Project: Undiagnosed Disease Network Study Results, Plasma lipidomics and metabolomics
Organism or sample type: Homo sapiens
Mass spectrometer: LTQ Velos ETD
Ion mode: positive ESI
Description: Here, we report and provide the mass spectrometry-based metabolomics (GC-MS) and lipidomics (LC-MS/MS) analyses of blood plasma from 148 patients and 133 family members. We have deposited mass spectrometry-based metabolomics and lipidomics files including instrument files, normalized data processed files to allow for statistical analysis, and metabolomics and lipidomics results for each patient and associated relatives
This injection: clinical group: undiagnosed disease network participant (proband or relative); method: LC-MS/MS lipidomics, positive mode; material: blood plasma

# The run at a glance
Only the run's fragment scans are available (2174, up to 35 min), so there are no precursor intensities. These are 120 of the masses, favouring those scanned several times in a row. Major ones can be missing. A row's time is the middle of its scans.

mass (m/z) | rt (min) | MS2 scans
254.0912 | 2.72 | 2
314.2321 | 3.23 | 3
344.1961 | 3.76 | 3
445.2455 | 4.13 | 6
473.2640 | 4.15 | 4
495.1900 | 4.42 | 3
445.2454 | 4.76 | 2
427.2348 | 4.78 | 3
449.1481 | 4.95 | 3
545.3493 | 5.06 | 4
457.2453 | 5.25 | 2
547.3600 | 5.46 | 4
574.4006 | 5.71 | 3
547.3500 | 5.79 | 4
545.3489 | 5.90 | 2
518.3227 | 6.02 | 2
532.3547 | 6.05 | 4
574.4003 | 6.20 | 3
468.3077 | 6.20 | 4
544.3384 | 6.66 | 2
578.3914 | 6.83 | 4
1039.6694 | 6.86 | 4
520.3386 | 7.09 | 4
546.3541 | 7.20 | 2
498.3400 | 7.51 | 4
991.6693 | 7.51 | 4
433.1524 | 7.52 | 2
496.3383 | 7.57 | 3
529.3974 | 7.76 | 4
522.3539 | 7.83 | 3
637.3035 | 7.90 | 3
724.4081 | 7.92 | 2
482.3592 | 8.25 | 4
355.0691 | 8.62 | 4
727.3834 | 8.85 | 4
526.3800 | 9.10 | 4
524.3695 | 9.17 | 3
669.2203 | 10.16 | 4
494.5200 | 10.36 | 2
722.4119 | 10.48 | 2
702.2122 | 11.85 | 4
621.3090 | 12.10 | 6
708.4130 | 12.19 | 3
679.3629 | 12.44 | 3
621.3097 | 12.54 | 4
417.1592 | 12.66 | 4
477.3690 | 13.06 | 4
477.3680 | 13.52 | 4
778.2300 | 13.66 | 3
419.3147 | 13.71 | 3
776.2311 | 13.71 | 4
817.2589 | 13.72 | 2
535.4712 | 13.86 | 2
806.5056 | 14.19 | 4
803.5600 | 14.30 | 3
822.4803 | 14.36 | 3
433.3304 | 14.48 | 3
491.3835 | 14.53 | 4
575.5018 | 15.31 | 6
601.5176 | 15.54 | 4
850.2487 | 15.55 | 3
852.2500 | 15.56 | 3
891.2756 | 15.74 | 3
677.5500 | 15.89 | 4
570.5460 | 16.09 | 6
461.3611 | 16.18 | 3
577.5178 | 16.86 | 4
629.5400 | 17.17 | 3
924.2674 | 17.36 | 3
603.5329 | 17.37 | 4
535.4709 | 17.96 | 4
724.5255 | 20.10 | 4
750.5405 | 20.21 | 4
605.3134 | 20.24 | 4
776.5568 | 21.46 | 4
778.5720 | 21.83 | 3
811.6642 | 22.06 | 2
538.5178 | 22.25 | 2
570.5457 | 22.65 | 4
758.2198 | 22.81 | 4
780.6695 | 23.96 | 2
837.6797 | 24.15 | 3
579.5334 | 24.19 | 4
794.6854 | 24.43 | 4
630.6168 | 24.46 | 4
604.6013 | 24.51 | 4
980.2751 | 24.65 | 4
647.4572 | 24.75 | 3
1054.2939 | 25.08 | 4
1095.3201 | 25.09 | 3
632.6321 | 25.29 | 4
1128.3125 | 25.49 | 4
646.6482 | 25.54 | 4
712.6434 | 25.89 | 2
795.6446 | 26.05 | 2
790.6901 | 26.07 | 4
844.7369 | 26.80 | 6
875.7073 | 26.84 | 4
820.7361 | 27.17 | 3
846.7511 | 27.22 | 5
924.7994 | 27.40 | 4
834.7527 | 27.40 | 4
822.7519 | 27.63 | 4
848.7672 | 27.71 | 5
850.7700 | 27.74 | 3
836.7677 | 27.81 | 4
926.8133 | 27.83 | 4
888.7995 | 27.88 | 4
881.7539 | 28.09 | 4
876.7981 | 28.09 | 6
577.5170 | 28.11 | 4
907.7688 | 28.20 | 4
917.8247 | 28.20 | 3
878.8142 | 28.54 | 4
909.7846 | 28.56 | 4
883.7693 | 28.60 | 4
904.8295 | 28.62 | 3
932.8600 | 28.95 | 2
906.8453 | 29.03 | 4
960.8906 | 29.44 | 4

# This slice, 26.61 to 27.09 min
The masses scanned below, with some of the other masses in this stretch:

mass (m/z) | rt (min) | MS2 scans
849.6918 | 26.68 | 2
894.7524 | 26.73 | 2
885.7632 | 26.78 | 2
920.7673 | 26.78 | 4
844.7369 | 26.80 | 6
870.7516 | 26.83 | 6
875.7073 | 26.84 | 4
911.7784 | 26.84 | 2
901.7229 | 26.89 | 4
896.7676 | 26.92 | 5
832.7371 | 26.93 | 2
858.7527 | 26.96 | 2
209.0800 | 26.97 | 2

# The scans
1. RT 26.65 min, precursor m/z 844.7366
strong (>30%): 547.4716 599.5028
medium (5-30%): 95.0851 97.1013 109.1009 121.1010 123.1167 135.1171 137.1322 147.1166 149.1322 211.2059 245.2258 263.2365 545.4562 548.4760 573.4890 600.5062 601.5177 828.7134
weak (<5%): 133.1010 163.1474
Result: [M+NH4]+ of TG 50:4, C53H94O6 (rule-based lipid annotation).

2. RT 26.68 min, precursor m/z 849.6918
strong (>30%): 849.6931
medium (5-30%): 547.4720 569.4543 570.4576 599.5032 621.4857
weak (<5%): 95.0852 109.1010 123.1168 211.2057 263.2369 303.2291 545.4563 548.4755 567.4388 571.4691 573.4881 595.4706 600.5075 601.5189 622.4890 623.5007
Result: Best ion formula, uncertain: C53H94NaO6+.

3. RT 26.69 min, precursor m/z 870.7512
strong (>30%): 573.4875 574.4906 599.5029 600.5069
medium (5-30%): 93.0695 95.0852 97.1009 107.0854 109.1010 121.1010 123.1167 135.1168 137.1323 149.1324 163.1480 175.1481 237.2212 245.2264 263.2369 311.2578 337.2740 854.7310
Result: Peaks explained: 599.5029 C39H67O4+, 573.4875 C37H65O4+. [M+NH4]+ of TG 52:5, C55H96O6 (rule-based lipid annotation).

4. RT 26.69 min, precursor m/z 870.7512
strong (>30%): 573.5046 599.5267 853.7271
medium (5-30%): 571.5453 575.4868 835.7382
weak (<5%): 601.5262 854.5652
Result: Ion formula C55H100NO6+; adduct and structure open. Class: Glycerolipids.

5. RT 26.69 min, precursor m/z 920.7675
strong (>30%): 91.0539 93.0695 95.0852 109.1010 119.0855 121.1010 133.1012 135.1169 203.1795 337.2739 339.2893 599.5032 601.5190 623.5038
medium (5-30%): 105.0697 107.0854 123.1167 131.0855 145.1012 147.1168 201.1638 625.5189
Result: Assigned product ions: 601.5190 C39H69O4+, 599.5032 C39H67O4+. triacylglycerol; TG 56:8; C59H98O6; [M+NH4]+.

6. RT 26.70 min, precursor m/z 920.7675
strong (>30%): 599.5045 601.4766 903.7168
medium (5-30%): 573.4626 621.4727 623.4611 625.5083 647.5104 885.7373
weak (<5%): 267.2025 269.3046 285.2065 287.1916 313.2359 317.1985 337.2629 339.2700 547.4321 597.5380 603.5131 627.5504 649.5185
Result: Ion formula C59H102NO6+; adduct and structure open. Some main peaks are unassigned, so the spectrum may be mixed.

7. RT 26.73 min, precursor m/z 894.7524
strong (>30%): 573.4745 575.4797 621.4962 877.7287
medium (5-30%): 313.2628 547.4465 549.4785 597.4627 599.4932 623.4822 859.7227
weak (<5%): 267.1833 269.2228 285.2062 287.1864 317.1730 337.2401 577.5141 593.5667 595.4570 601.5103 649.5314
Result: Ion formula C57H100NO6+; adduct and structure open. Class: Glycerolipids.

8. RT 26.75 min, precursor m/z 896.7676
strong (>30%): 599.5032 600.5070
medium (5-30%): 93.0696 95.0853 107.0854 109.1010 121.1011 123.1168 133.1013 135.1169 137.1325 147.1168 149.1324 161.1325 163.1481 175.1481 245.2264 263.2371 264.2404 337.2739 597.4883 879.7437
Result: Fragments: 599.5032 C39H67O4+, 263.2371 C18H31O+, 109.1010 C8H13+, 95.0853 C7H11+. triacylglycerol; TG 54:6; C57H98O6; [M+NH4]+. Sum composition; the individual chains are not resolved.

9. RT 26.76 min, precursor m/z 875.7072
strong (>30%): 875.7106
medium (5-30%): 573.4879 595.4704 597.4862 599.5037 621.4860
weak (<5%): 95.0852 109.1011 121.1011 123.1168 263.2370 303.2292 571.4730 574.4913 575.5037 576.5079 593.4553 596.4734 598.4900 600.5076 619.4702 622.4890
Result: Elutes with scan 3, and together they fit one molecule, C55H96O6, as [M+NH4]+ there and [M+Na]+ here. That would make the ion C55H96NaO6+.

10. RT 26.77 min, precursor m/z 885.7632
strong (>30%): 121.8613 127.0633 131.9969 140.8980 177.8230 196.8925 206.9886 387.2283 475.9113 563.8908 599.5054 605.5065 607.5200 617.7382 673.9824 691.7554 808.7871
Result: Ion formula C55H101N2O6+; adduct and structure open. This ion alone may not settle the call.

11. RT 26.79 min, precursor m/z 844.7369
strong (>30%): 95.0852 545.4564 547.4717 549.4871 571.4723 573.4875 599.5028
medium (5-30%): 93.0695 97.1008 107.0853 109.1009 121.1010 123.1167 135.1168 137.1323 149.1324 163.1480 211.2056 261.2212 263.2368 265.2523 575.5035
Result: Assigned ions: 599.5028 C39H67O4+, 573.4875 C37H65O4+, 571.4723 C37H63O4+, 549.4871 C35H65O4+, 547.4717 C35H63O4+, 545.4564 C35H61O4+. Level 3: TG 50:4 | C53H94O6 | [M+NH4]+.

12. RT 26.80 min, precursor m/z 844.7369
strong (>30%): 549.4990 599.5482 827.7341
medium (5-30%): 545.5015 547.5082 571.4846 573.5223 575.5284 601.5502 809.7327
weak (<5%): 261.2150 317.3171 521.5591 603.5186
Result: Ion formula C53H98NO6+; adduct and structure open. Class: Glycerolipids. A better scan would help confirm this.

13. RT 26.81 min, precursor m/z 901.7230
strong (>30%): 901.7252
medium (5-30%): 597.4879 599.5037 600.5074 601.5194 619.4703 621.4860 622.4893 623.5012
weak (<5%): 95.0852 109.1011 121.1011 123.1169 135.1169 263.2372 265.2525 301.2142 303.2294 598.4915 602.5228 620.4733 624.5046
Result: Elutes with scan 8, and together they fit one molecule, C57H98O6, as [M+NH4]+ there and [M+Na]+ here. The ion is then C57H98NaO6+.

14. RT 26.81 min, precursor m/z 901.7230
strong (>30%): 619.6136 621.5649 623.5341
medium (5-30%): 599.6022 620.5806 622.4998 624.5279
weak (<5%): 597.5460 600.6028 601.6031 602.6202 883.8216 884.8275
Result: Appears at about the same time as scan 8, and together they fit one molecule, C57H98O6, as [M+NH4]+ there and [M+Na]+ here. The ion is then C57H98NaO6+.

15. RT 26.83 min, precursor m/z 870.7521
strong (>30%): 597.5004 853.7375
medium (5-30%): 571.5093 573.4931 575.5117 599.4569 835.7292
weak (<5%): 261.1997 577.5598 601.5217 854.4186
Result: Best ion formula, uncertain: C55H100NO6+. A better scan would help confirm this.

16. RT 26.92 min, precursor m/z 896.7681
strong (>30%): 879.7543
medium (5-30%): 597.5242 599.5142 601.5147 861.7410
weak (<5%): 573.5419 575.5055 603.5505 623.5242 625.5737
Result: Best ion formula, uncertain: C57H102NO6+.

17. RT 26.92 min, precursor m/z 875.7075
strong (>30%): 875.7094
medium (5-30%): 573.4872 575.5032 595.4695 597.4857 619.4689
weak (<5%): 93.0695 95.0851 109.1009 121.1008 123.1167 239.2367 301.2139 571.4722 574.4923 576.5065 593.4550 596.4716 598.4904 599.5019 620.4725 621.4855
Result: This mass peaks at the same time as that of scan 3, and together they fit one molecule, C55H96O6, as [M+NH4]+ there and [M+Na]+ here. The ion is then C55H96NaO6+.

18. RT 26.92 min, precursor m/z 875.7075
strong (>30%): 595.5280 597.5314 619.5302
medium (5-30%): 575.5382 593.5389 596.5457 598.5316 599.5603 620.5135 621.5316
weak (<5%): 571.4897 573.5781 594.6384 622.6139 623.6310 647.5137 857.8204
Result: This mass peaks at the same time as that of scan 3, and together they fit one molecule, C55H96O6, as [M+NH4]+ there and [M+Na]+ here. That would make the ion C55H96NaO6+.

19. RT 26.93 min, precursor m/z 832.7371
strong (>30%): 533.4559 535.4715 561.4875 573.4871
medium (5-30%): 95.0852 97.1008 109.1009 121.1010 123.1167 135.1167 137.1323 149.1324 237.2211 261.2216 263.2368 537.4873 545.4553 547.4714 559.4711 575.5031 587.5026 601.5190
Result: Lipid: TG 49:3 (C52H94O6, [M+NH4]+).

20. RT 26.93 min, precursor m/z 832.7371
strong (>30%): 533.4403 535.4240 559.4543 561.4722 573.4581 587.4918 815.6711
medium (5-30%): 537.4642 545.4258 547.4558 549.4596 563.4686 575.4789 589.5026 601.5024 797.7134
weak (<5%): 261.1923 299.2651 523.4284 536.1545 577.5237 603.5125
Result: Best ion formula, uncertain: C52H98NO6+.

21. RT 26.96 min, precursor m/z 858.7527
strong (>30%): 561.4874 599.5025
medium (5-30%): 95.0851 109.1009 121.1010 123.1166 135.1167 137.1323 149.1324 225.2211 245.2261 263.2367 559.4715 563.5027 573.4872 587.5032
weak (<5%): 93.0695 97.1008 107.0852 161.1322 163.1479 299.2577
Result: Assigned product ions: 599.5025 C39H67O4+, 561.4874 C36H65O4+. Level 3: TG 51:4 | C54H96O6 | [M+NH4]+. Only the total of carbons and double bonds is known.

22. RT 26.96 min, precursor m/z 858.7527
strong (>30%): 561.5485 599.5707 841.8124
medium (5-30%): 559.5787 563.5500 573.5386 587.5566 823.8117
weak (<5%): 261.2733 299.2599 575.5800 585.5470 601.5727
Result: Best ion formula, uncertain: C54H100NO6+.

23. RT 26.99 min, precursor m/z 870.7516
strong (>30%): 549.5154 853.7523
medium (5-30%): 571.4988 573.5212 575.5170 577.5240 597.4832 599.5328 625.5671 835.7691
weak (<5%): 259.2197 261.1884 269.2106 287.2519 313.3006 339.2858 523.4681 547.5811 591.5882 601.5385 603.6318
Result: Ion formula C55H100NO6+; adduct and structure open.

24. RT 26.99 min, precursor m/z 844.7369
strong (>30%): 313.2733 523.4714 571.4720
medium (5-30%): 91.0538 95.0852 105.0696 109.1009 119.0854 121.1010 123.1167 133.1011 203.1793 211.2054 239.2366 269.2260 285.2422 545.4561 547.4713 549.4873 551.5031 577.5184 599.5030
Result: Fragments: 571.4720 C37H63O4+, 523.4714 C33H63O4+, 313.2733 C19H37O3+. [M+NH4]+ of TG 50:4, C53H94O6 (rule-based lipid annotation).

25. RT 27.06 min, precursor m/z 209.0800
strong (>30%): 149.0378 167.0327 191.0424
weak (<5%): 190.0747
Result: Best ion formula, uncertain: C11H13O4+. A better scan would help confirm this. Some main peaks are unassigned, so the spectrum may be mixed.

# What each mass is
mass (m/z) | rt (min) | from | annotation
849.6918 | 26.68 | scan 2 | tentatively C53H94NaO6+
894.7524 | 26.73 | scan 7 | C57H100NO6+
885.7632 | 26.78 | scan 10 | probably C55H101N2O6+
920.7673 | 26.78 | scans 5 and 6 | TG 56:8, C59H98O6 [M+NH4]+
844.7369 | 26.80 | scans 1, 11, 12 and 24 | TG 50:4, C53H94O6 [M+NH4]+
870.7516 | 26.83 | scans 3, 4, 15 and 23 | TG 52:5, C55H96O6 [M+NH4]+
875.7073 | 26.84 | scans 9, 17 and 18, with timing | probably [M+Na]+ of the molecule that gives 870.7516 (TG 52:5)
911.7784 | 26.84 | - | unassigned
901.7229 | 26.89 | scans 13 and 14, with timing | probably [M+Na]+ of the molecule that gives 896.7676 (TG 54:6)
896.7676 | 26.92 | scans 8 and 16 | TG 54:6, C57H98O6 [M+NH4]+
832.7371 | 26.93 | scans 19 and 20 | TG 49:3, C52H94O6 [M+NH4]+
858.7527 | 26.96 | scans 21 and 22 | TG 51:4, C54H96O6 [M+NH4]+
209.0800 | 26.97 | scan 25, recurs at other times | tentatively C11H13O4+ (the spectrum may be mixed) (perhaps background, or a peak's tail)

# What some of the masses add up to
- At 26.83 min, 2 masses probably come from one molecule, TG 52:5 (C55H96O6): 870.7516 [M+NH4]+ and 875.7073 [M+Na]+.
- At 26.92 min, 2 masses probably come from one molecule, TG 54:6 (C57H98O6): 896.7676 [M+NH4]+ and 901.7229 [M+Na]+.